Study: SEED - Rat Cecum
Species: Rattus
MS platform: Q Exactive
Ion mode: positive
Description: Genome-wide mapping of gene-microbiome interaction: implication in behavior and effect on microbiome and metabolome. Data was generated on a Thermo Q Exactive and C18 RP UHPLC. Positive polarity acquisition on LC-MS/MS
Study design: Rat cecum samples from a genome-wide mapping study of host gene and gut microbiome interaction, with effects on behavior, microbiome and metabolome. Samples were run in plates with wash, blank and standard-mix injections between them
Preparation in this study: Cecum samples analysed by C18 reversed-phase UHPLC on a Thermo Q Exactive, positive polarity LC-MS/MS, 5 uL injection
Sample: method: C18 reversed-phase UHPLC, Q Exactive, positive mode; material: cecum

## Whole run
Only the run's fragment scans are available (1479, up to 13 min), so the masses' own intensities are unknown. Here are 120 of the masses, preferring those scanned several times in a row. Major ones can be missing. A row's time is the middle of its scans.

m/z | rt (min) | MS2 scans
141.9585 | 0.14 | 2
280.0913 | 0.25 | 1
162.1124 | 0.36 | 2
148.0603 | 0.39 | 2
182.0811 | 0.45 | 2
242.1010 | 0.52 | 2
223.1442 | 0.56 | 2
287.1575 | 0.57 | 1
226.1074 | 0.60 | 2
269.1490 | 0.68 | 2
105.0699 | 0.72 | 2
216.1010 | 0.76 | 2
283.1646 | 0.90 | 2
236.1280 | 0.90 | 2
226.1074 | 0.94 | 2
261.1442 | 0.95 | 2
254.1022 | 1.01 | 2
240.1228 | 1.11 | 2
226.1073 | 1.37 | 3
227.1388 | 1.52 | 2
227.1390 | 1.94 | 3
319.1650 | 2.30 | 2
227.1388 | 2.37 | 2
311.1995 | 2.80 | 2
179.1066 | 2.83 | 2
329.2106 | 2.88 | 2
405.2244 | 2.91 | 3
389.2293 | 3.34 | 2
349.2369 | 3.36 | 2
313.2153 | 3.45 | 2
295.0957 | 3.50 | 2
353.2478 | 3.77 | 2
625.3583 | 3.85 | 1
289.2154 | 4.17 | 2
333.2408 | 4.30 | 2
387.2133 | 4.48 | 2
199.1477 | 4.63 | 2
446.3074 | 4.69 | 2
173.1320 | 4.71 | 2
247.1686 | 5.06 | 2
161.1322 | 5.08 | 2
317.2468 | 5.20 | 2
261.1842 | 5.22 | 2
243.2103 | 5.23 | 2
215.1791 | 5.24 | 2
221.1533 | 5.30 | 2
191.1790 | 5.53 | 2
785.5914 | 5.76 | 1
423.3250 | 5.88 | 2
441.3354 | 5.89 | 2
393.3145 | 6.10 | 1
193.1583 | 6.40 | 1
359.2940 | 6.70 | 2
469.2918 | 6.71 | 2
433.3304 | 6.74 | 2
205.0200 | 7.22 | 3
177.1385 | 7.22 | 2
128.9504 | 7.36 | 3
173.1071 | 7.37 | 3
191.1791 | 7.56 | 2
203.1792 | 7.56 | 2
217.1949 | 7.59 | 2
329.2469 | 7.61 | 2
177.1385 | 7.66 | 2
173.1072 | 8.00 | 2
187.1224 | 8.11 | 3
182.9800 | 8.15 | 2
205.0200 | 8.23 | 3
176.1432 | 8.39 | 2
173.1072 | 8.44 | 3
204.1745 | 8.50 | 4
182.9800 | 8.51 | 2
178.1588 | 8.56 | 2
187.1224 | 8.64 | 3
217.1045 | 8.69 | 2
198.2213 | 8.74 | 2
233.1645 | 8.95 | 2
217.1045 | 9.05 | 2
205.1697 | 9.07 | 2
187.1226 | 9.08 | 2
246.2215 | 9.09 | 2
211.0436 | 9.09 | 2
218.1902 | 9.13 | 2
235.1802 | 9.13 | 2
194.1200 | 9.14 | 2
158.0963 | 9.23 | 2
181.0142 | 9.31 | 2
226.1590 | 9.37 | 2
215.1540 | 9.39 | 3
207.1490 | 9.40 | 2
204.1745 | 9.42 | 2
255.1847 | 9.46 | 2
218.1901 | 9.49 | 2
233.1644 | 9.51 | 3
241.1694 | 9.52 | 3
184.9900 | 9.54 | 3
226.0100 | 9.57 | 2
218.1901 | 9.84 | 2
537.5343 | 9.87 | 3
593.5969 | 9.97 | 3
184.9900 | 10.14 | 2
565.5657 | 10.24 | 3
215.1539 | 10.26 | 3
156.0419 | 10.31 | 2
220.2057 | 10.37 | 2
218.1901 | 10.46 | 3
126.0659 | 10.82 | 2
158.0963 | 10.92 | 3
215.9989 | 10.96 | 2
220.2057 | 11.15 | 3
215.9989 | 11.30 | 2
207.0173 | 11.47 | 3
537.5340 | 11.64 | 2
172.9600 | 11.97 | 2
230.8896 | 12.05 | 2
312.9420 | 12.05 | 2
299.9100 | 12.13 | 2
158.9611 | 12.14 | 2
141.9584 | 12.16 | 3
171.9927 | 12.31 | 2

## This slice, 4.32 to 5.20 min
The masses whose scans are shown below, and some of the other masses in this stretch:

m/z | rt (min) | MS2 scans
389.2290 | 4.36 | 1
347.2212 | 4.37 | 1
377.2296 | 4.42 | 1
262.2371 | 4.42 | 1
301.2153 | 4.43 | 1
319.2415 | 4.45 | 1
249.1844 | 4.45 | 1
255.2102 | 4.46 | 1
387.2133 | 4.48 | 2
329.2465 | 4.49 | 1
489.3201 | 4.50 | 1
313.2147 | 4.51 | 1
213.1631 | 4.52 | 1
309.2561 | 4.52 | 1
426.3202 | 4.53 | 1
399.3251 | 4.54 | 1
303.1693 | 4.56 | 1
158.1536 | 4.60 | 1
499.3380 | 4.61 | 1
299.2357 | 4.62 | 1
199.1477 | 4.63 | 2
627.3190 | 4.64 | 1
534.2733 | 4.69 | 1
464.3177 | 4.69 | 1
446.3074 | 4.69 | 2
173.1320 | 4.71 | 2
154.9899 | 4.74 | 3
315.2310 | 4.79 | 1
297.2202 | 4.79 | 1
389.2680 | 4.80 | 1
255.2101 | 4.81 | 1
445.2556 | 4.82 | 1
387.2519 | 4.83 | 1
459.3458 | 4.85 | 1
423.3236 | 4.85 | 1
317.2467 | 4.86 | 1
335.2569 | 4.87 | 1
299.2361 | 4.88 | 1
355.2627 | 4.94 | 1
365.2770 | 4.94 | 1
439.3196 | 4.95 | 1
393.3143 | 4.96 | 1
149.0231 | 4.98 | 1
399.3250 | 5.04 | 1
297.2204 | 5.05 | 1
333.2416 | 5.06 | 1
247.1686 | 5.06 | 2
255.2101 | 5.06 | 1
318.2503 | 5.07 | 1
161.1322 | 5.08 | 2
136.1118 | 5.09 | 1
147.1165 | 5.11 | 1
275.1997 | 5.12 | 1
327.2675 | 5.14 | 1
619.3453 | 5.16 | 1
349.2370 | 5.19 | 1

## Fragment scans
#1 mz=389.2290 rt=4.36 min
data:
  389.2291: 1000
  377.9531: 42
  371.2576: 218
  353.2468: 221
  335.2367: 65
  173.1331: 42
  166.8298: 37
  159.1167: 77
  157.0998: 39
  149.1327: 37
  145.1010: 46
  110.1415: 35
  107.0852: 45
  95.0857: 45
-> Tentative composition C21H34NaO5+. A better scan would help confirm this.

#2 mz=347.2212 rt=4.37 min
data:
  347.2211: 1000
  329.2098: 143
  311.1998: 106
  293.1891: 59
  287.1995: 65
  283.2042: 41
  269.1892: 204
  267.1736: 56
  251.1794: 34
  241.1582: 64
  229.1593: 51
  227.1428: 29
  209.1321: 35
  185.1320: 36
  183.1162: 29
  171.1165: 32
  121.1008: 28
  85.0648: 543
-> The ion is C21H31O4+. Estimated probability 1.00. Likely class: Steroids and steroid derivatives.
Annotated peaks:
  85.0648 C5H9O+
  121.1008 C9H13+
  171.1165 C13H15+ (loss of C8H16O4)
  183.1162 C14H15+ (loss of C7H16O4)
  185.1320 C14H17+ (loss of C7H14O4)
  227.1428 C16H19O+ (loss of C5H12O3)
  229.1593 C16H21O+ (loss of C5H10O3)
  241.1582 C17H21O+ (loss of C4H10O3)
  251.1794 C19H23+
  267.1736 C19H23O+
  269.1892 C19H25O+ (loss of C2H6O3)
  287.1995 C19H27O2+ (loss of C2H4O2)
  293.1891 C21H25O+ (loss of 3 H2O)
  311.1998 C21H27O2+ (loss of 2 H2O)
  329.2098 C21H29O3+ (loss of H2O)
  347.2211 C21H31O4+ (precursor)

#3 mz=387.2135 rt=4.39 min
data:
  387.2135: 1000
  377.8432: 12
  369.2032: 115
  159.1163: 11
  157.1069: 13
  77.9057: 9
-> Tentative composition C21H32NaO5+. Estimated probability 0.56.
Annotated peaks:
  159.1163 C12H15+
  369.2032 C21H30NaO4+ (loss of H2O)
  387.2135 C21H32NaO5+ (precursor)

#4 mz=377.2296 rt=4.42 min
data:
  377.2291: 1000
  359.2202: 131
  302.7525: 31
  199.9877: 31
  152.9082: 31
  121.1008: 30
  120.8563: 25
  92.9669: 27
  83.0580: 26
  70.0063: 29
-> C20H34NaO5+; most likely C20H34O5 as [M+Na]+. No structure assigned.

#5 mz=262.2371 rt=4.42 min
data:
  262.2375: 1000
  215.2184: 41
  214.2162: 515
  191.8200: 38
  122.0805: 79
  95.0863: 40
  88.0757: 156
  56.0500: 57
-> C14H32NO3+; most likely C14H31NO3 as [M+H]+. No structure assigned. Estimated probability 0.80.
Annotated peaks:
  56.0500 C3H6N+
  88.0757 C4H10NO+ (loss of C10H22O2)
  95.0863 C7H11+
  122.0805 C4H12NO3+ (loss of C10H20)
  214.2162 C13H28NO+ (loss of CH4O2)
  262.2375 C14H32NO3+ (precursor)
Candidates for C14H31NO3 [M+H]+, with the chance of each:
  0.35 N,N-bis(2-hydroxyethyl)decan-1-amine oxide, CCCCCCCCCC[N+]([O-])(CCO)CCO
  0.65 something else

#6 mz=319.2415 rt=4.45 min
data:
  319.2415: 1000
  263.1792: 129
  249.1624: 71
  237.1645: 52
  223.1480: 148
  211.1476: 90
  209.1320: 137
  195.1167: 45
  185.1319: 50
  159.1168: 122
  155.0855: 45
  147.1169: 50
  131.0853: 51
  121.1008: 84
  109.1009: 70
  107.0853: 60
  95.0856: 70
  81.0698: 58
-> Tentative composition C24H31+. Estimated probability 0.77.
Annotated peaks:
  81.0698 C6H9+
  95.0856 C7H11+
  107.0853 C8H11+
  109.1009 C8H13+
  121.1008 C9H13+ (loss of C15H18)
  131.0853 C10H11+ (loss of C14H20)
  147.1169 C11H15+ (loss of C13H16)
  155.0855 C12H11+ (loss of C12H20)
  159.1168 C12H15+ (loss of C12H16)
  185.1319 C14H17+ (loss of C10H14)
  195.1167 C15H15+ (loss of C9H16)
  209.1320 C16H17+ (loss of C8H14)
  211.1476 C16H19+ (loss of C8H12)
  223.1480 C17H19+ (loss of C7H12)
  237.1645 C18H21+ (loss of C6H10)
  263.1792 C20H23+ (loss of C4H8)
  319.2415 C24H31+ (precursor)

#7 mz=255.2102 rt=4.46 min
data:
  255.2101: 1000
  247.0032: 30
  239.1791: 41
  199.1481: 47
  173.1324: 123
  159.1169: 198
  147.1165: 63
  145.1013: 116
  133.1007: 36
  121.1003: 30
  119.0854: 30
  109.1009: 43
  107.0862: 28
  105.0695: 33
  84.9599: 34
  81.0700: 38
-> The ion is C19H27+. Estimated probability 1.00.
Annotated peaks:
  81.0700 C6H9+ (loss of C13H18)
  105.0695 C8H9+ (loss of C11H18)
  107.0862 C8H11+ (loss of C11H16)
  109.1009 C8H13+ (loss of C11H14)
  119.0854 C9H11+ (loss of C10H16)
  121.1003 C9H13+ (loss of C10H14)
  133.1007 C10H13+ (loss of C9H14)
  145.1013 C11H13+ (loss of C8H14)
  147.1165 C11H15+ (loss of C8H12)
  159.1169 C12H15+ (loss of C7H12)
  173.1324 C13H17+ (loss of C6H10)
  199.1481 C15H19+ (loss of C4H8)
  239.1791 C18H23+ (loss of CH4)
  255.2101 C19H27+ (precursor)

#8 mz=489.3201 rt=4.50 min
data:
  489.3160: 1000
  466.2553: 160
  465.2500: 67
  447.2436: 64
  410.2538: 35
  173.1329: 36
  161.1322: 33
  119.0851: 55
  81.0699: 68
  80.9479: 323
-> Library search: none. Formula: undetermined. Small ions: 173.1329 C13H17+, 161.1322 C12H17+, 119.0851 C9H11+, 81.0699 C6H9+.

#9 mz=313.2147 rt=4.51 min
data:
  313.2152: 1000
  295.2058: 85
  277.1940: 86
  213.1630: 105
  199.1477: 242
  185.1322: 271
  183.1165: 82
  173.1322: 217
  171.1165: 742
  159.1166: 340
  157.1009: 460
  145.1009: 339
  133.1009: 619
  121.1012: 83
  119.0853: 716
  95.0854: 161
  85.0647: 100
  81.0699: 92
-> Tentative composition C21H29O2+. Estimated probability 0.81.
Annotated peaks:
  81.0699 C6H9+
  85.0647 C5H9O+
  95.0854 C7H11+
  119.0853 C9H11+ (loss of C12H18O2)
  121.1012 C9H13+ (loss of C12H16O2)
  133.1009 C10H13+ (loss of C11H16O2)
  145.1009 C11H13+ (loss of C10H16O2)
  157.1009 C12H13+ (loss of C9H16O2)
  159.1166 C12H15+ (loss of C9H14O2)
  171.1165 C13H15+ (loss of C8H14O2)
  173.1322 C13H17+ (loss of C8H12O2)
  183.1165 C14H15+ (loss of C7H14O2)
  185.1322 C14H17+ (loss of C7H12O2)
  199.1477 C15H19+ (loss of C6H10O2)
  213.1630 C16H21+ (loss of C5H8O2)
  277.1940 C21H25+ (loss of 2 H2O)
  295.2058 C21H27O+ (loss of H2O)
  313.2152 C21H29O2+ (precursor)

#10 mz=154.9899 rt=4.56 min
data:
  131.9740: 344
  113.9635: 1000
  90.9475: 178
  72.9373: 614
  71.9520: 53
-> Reads as inorganic or metal-containing ion. Estimated probability 0.80.

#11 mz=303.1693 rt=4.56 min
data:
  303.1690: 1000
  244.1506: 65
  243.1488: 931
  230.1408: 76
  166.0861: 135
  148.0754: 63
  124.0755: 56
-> [M+H]+ of C17H22N2O3; a weak lead is CCC1=C(C)C(=O)NC1=Cc1[nH]c(C)c(CCC(=O)O)c1C or something close to it. Estimated probability 0.52. Likely class: Tetrapyrroles and derivatives.
Annotated peaks:
  124.0755 C7H10NO+ (loss of C10H13NO2)
  148.0754 C9H10NO+ (loss of C8H13NO2)
  166.0861 C9H12NO2+ (loss of C8H11NO)
  243.1488 C15H19N2O+ (loss of C2H4O2)
  303.1690 C17H23N2O3+ (precursor)
Candidates for C17H22N2O3 [M+H]+, with the chance of each:
  0.29 CCC1=C(C)C(=O)NC1=Cc1[nH]c(C)c(CCC(=O)O)c1C
  0.05 CCC1=C(CC)C(=Cc2[nH]cc(CCC(=O)O)c2C)NC1=O
  0.04 CCC1=C(C)C(=O)NC1=Cc1cc(C)c(CCCC(=O)O)[nH]1
  0.62 something else

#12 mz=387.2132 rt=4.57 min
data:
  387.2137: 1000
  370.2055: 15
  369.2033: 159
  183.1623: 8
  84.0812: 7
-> The ion is C21H32NaO5+. Estimated probability 0.93.
Annotated peaks:
  369.2033 C21H30NaO4+ (loss of H2O)
  387.2137 C21H32NaO5+ (precursor)
Candidates for C21H32O5 [M+Na]+, with the chance of each:
  0.12 CCC=CCC(O)C=CC1C(O)CC2OC(=CCCCCC(=O)O)CC21
  0.04 brassicicene F, COCC1(O)CCC2C1=CC1C(=C(C(C)C)C(=O)C1(C)O)CC(O)C2C
  0.84 something else

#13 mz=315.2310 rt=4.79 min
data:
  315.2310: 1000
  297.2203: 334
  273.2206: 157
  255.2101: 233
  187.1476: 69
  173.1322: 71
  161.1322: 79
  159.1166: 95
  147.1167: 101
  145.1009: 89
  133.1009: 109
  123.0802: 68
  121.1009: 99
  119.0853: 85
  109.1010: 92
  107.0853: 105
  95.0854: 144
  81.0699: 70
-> The ion is C21H31O2+. Estimated probability 1.00.
Annotated peaks:
  81.0699 C6H9+
  95.0854 C7H11+
  107.0853 C8H11+
  109.1010 C8H13+
  119.0853 C9H11+ (loss of C12H20O2)
  121.1009 C9H13+ (loss of C12H18O2)
  123.0802 C8H11O+ (loss of C13H20O)
  133.1009 C10H13+ (loss of C11H18O2)
  145.1009 C11H13+ (loss of C10H18O2)
  147.1167 C11H15+ (loss of C10H16O2)
  159.1166 C12H15+ (loss of C9H16O2)
  161.1322 C12H17+ (loss of C9H14O2)
  173.1322 C13H17+ (loss of C8H14O2)
  187.1476 C14H19+ (loss of C7H12O2)
  255.2101 C19H27+ (loss of C2H4O2)
  273.2206 C19H29O+ (loss of C2H2O)
  297.2203 C21H29O+ (loss of H2O)
  315.2310 C21H31O2+ (precursor)

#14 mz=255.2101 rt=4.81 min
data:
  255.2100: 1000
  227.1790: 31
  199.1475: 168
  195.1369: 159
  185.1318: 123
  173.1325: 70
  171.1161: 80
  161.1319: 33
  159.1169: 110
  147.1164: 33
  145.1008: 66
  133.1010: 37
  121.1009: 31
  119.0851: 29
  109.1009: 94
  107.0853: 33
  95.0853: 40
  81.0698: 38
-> The ion is C19H27+. Estimated probability 0.96.
Annotated peaks:
  81.0698 C6H9+ (loss of C13H18)
  95.0853 C7H11+ (loss of C12H16)
  107.0853 C8H11+ (loss of C11H16)
  109.1009 C8H13+ (loss of C11H14)
  119.0851 C9H11+ (loss of C10H16)
  121.1009 C9H13+ (loss of C10H14)
  133.1010 C10H13+ (loss of C9H14)
  145.1008 C11H13+ (loss of C8H14)
  147.1164 C11H15+ (loss of C8H12)
  159.1169 C12H15+ (loss of C7H12)
  161.1319 C12H17+ (loss of C7H10)
  171.1161 C13H15+ (loss of C6H12)
  173.1325 C13H17+ (loss of C6H10)
  185.1318 C14H17+ (loss of C5H10)
  199.1475 C15H19+ (loss of C4H8)
  227.1790 C17H23+ (loss of C2H4)
  255.2100 C19H27+ (precursor)

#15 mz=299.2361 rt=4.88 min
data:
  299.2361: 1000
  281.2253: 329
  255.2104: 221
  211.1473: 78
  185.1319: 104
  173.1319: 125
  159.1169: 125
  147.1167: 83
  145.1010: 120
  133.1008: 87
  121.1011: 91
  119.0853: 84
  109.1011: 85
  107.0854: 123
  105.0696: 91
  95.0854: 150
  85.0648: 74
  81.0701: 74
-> The ion is C21H31O+. Estimated probability 1.00. Likely class: Steroids and steroid derivatives.
Annotated peaks:
  81.0701 C6H9+
  85.0648 C5H9O+
  95.0854 C7H11+
  105.0696 C8H9+ (loss of C13H22O)
  107.0854 C8H11+ (loss of C13H20O)
  109.1011 C8H13+ (loss of C13H18O)
  119.0853 C9H11+ (loss of C12H20O)
  121.1011 C9H13+ (loss of C12H18O)
  133.1008 C10H13+ (loss of C11H18O)
  145.1010 C11H13+ (loss of C10H18O)
  147.1167 C11H15+ (loss of C10H16O)
  159.1169 C12H15+ (loss of C9H16O)
  173.1319 C13H17+ (loss of C8H14O)
  185.1319 C14H17+ (loss of C7H14O)
  211.1473 C16H19+ (loss of C5H12O)
  255.2104 C19H27+ (loss of C2H4O)
  281.2253 C21H29+ (loss of H2O)
  299.2361 C21H31O+ (precursor)
Candidates for C21H32O2 [M+H-H2O]+, with the chance of each:
  0.29 5beta-pregnan-3,20-dione, CC(=O)C1CCC2C3CCC4CC(=O)CCC4(C)C3CCC12C
  0.04 C=C1CCC2C3CCC4CC(C)(O)CCC4(C=O)C3CCC12C
  0.67 something else

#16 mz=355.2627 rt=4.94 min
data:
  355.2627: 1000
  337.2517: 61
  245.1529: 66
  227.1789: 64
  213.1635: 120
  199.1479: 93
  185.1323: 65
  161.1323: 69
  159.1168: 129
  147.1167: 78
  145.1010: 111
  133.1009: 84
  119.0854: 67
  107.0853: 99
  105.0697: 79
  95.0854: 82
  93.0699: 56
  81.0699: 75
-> The ion is C24H35O2+. Estimated probability 1.00.
Annotated peaks:
  81.0699 C6H9+
  93.0699 C7H9+
  95.0854 C7H11+
  105.0697 C8H9+
  107.0853 C8H11+
  119.0854 C9H11+
  133.1009 C10H13+
  145.1010 C11H13+
  147.1167 C11H15+
  159.1168 C12H15+ (loss of C12H20O2)
  161.1323 C12H17+ (loss of C12H18O2)
  185.1323 C14H17+ (loss of C10H18O2)
  199.1479 C15H19+ (loss of C9H16O2)
  213.1635 C16H21+ (loss of C8H14O2)
  227.1789 C17H23+ (loss of C7H12O2)
  245.1529 C16H21O2+ (loss of C8H14)
  337.2517 C24H33O+ (loss of H2O)
  355.2627 C24H35O2+ (precursor)

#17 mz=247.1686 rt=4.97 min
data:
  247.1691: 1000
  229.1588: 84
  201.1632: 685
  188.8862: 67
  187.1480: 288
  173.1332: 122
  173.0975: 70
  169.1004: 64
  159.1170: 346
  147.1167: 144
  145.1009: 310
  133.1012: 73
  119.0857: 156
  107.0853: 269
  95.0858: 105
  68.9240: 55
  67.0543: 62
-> The ion is C16H23O2+. Estimated probability 1.00.
Annotated peaks:
  67.0543 C5H7+ (loss of C11H16O2)
  95.0858 C7H11+ (loss of C9H12O2)
  107.0853 C8H11+ (loss of C8H12O2)
  119.0857 C9H11+ (loss of C7H12O2)
  133.1012 C10H13+ (loss of C6H10O2)
  145.1009 C11H13+ (loss of C5H10O2)
  147.1167 C11H15+ (loss of C5H8O2)
  159.1170 C12H15+ (loss of C4H8O2)
  169.1004 C13H13+
  173.1332 C13H17+ (loss of C3H6O2)
  187.1480 C14H19+ (loss of C2H4O2)
  201.1632 C15H21+ (loss of CH2O2)
  229.1588 C16H21O+ (loss of H2O)
  247.1691 C16H23O2+ (precursor)

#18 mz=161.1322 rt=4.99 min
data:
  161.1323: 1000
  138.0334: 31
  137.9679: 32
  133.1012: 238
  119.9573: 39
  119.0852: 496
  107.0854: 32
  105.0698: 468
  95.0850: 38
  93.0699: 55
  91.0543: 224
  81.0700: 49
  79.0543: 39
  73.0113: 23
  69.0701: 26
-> The ion is C12H17+. Estimated probability 0.99.
Annotated peaks:
  69.0701 C5H9+ (loss of C7H8)
  79.0543 C6H7+ (loss of C6H10)
  81.0700 C6H9+ (loss of C6H8)
  91.0543 C7H7+ (loss of C5H10)
  93.0699 C7H9+ (loss of C5H8)
  95.0850 C7H11+ (loss of C5H6)
  105.0698 C8H9+ (loss of C4H8)
  107.0854 C8H11+ (loss of C4H6)
  119.0852 C9H11+ (loss of C3H6)
  133.1012 C10H13+ (loss of C2H4)
  161.1323 C12H17+ (precursor)

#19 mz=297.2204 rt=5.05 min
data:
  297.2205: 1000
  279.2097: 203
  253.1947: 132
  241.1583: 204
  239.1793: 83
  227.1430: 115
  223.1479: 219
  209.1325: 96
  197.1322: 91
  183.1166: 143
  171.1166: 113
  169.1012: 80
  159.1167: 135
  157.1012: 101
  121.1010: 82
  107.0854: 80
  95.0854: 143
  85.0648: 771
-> The ion is C21H29O+. Estimated probability 0.96.
Annotated peaks:
  85.0648 C5H9O+
  95.0854 C7H11+
  107.0854 C8H11+ (loss of C13H18O)
  121.1010 C9H13+ (loss of C12H16O)
  157.1012 C12H13+ (loss of C9H16O)
  159.1167 C12H15+ (loss of C9H14O)
  169.1012 C13H13+ (loss of C8H16O)
  171.1166 C13H15+ (loss of C8H14O)
  183.1166 C14H15+ (loss of C7H14O)
  197.1322 C15H17+ (loss of C6H12O)
  209.1325 C16H17+ (loss of C5H12O)
  223.1479 C17H19+ (loss of C4H10O)
  227.1430 C16H19O+ (loss of C5H10)
  239.1793 C18H23+ (loss of C3H6O)
  241.1583 C17H21O+ (loss of C4H8)
  253.1947 C19H25+ (loss of C2H4O)
  279.2097 C21H27+ (loss of H2O)
  297.2205 C21H29O+ (precursor)

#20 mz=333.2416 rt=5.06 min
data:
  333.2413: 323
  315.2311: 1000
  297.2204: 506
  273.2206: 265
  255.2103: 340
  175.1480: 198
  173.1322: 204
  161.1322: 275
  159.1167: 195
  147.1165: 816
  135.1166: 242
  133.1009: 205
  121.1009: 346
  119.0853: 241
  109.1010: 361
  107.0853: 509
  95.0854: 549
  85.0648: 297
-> C21H33O3+; most likely C21H32O3 as [M+H]+. No structure assigned. Estimated probability 0.87.
Annotated peaks:
  85.0648 C5H9O+
  95.0854 C7H11+
  107.0853 C8H11+
  109.1010 C8H13+
  119.0853 C9H11+
  121.1009 C9H13+
  133.1009 C10H13+
  135.1166 C10H15+ (loss of C11H18O3)
  147.1165 C11H15+ (loss of C10H18O3)
  159.1167 C12H15+ (loss of C9H18O3)
  161.1322 C12H17+ (loss of C9H16O3)
  173.1322 C13H17+ (loss of C8H16O3)
  175.1480 C13H19+ (loss of C8H14O3)
  255.2103 C19H27+ (loss of C2H6O3)
  273.2206 C19H29O+ (loss of C2H4O2)
  297.2204 C21H29O+ (loss of 2 H2O)
  315.2311 C21H31O2+ (loss of H2O)
  333.2413 C21H33O3+ (precursor)
Candidates for C21H32O3 [M+H]+, with the chance of each:
  0.24 Alfaxalone, CC(=O)C1CCC2C3CCC4CC(O)CCC4(C)C3C(=O)CC12C
  0.06 CC(=O)C1CCC2C3CCC4CCC(O)CC4(C)C3C(=O)CC12C
  0.05 CC(=O)C1CCC2C3CCC4CCCC(O)C4(C)C3C(=O)CC12C
  0.05 CC(=O)C1CCC2C3CCC4CC(O)C(=O)CC4(C)C3CCC12C
  0.03 CC(=O)C1CCC2(C)C(CCC3C4CCC(=O)OC4(C)CCC32)C1 (in silico)
  0.57 something else

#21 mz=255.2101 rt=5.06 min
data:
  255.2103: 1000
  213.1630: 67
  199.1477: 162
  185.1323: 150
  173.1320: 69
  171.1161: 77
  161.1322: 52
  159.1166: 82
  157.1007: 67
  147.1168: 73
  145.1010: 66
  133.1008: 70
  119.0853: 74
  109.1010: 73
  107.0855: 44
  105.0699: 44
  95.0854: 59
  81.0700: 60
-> The ion is C19H27+. Possibly formed in the source. Estimated probability 1.00.
Annotated peaks:
  81.0700 C6H9+ (loss of C13H18)
  95.0854 C7H11+ (loss of C12H16)
  105.0699 C8H9+ (loss of C11H18)
  107.0855 C8H11+ (loss of C11H16)
  109.1010 C8H13+ (loss of C11H14)
  119.0853 C9H11+ (loss of C10H16)
  133.1008 C10H13+ (loss of C9H14)
  145.1010 C11H13+ (loss of C8H14)
  147.1168 C11H15+ (loss of C8H12)
  157.1007 C12H13+ (loss of C7H14)
  159.1166 C12H15+ (loss of C7H12)
  161.1322 C12H17+ (loss of C7H10)
  171.1161 C13H15+ (loss of C6H12)
  173.1320 C13H17+ (loss of C6H10)
  185.1323 C14H17+ (loss of C5H10)
  199.1477 C15H19+ (loss of C4H8)
  213.1630 C16H21+ (loss of C3H6)
  255.2103 C19H27+ (precursor)

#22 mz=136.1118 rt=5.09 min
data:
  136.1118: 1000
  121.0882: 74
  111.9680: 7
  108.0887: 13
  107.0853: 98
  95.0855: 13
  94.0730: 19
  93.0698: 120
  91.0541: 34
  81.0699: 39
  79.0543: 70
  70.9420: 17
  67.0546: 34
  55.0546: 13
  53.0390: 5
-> The ion is C9H14N+. Estimated probability 1.00.
Annotated peaks:
  53.0390 C4H5+ (loss of C5H9N)
  55.0546 C4H7+ (loss of C5H7N)
  67.0546 C5H7+ (loss of C4H7N)
  79.0543 C6H7+ (loss of C3H7N)
  81.0699 C6H9+ (loss of C3H5N)
  91.0541 C7H7+ (loss of C2H7N)
  93.0698 C7H9+ (loss of C2H5N)
  95.0855 C7H11+ (loss of C2H3N)
  107.0853 C8H11+ (loss of CH3N)
  121.0882 C8H11N+•
  136.1118 C9H14N+ (precursor)

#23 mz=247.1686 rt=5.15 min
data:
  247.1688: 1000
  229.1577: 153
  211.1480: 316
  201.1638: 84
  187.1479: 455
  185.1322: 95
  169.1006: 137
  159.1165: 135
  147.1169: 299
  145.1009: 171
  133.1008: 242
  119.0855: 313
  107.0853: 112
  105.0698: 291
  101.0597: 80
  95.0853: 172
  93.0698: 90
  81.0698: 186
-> The ion is C16H23O2+. Estimated probability 1.00.
Annotated peaks:
  81.0698 C6H9+ (loss of C10H14O2)
  93.0698 C7H9+ (loss of C9H14O2)
  95.0853 C7H11+ (loss of C9H12O2)
  101.0597 C5H9O2+ (loss of C11H14)
  105.0698 C8H9+ (loss of C8H14O2)
  107.0853 C8H11+ (loss of C8H12O2)
  119.0855 C9H11+ (loss of C7H12O2)
  133.1008 C10H13+ (loss of C6H10O2)
  145.1009 C11H13+ (loss of C5H10O2)
  147.1169 C11H15+ (loss of C5H8O2)
  159.1165 C12H15+ (loss of C4H8O2)
  169.1006 C13H13+
  185.1322 C14H17+ (loss of C2H6O2)
  187.1479 C14H19+ (loss of C2H4O2)
  201.1638 C15H21+ (loss of CH2O2)
  211.1480 C16H19+ (loss of 2 H2O)
  229.1577 C16H21O+ (loss of H2O)
  247.1688 C16H23O2+ (precursor)

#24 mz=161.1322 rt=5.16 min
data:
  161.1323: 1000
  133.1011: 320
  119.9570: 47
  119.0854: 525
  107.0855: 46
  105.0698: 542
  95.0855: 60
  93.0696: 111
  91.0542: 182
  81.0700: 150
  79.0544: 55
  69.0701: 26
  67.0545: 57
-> The ion is C12H17+. Estimated probability 0.99.
Annotated peaks:
  67.0545 C5H7+ (loss of C7H10)
  69.0701 C5H9+ (loss of C7H8)
  79.0544 C6H7+ (loss of C6H10)
  81.0700 C6H9+ (loss of C6H8)
  91.0542 C7H7+ (loss of C5H10)
  93.0696 C7H9+ (loss of C5H8)
  95.0855 C7H11+ (loss of C5H6)
  105.0698 C8H9+ (loss of C4H8)
  107.0855 C8H11+ (loss of C4H6)
  119.0854 C9H11+ (loss of C3H6)
  133.1011 C10H13+ (loss of C2H4)
  161.1323 C12H17+ (precursor)

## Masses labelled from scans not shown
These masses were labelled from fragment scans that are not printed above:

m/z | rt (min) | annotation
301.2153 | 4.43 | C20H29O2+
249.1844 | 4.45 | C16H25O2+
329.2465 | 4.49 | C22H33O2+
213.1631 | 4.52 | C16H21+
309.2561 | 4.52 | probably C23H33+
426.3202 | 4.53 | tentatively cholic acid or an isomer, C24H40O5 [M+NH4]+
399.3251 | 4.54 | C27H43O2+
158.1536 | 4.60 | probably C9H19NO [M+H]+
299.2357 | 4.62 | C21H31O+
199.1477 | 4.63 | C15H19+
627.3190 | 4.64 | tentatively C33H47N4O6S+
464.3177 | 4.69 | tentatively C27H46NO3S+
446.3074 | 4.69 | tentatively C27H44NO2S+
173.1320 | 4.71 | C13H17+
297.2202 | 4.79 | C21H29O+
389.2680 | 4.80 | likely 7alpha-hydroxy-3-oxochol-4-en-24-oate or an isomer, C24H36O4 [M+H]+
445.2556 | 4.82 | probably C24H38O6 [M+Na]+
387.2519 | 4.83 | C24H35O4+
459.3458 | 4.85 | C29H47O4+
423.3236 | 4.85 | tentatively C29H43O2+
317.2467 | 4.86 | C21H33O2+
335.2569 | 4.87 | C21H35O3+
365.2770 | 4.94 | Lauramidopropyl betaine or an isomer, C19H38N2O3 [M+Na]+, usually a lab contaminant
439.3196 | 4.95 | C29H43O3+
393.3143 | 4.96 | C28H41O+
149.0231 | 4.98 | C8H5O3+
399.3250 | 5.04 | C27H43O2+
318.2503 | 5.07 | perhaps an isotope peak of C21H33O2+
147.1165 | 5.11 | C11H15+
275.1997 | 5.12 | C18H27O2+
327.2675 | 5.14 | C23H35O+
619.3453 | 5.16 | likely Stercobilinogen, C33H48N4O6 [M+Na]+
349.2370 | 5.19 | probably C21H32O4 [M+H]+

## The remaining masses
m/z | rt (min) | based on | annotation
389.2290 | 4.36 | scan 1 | tentatively C21H34NaO5+
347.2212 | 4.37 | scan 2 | C21H31O4+
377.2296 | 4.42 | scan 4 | probably C20H34O5 [M+Na]+
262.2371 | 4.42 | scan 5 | probably C14H31NO3 [M+H]+
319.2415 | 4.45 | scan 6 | tentatively C24H31+
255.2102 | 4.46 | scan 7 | C19H27+
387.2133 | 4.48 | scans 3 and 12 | tentatively C21H32NaO5+
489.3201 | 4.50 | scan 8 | not assigned
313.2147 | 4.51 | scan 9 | tentatively C21H29O2+
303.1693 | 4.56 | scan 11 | tentatively CCC1=C(C)C(=O)NC1=Cc1[nH]c(C)c(CCC(=O)O)c1C or an isomer, C17H22N2O3 [M+H]+
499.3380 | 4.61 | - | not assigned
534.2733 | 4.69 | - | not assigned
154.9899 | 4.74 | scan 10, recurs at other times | probably an inorganic or metal-containing ion (perhaps background, or a peak's tail)
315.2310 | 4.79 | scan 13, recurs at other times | C21H31O2+ (perhaps background, or a peak's tail)
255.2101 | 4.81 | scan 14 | C19H27+
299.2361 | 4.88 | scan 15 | C21H31O+
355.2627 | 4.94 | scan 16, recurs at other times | C24H35O2+ (perhaps background, or a peak's tail)
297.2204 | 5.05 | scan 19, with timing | probably [M+H-2H2O]+ of the molecule that gives 333.2416 (C21H32O3)
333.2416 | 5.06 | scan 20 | probably C21H32O3 [M+H]+
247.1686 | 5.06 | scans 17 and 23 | C16H23O2+
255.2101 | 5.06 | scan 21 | C19H27+
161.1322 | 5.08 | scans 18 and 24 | C12H17+
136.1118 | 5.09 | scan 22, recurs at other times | C9H14N+ (perhaps background, or a peak's tail)

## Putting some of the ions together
- At 5.06 min, 2 masses probably come from one molecule, C21H32O3: 333.2416 [M+H]+ and 297.2204 [M+H-2H2O]+.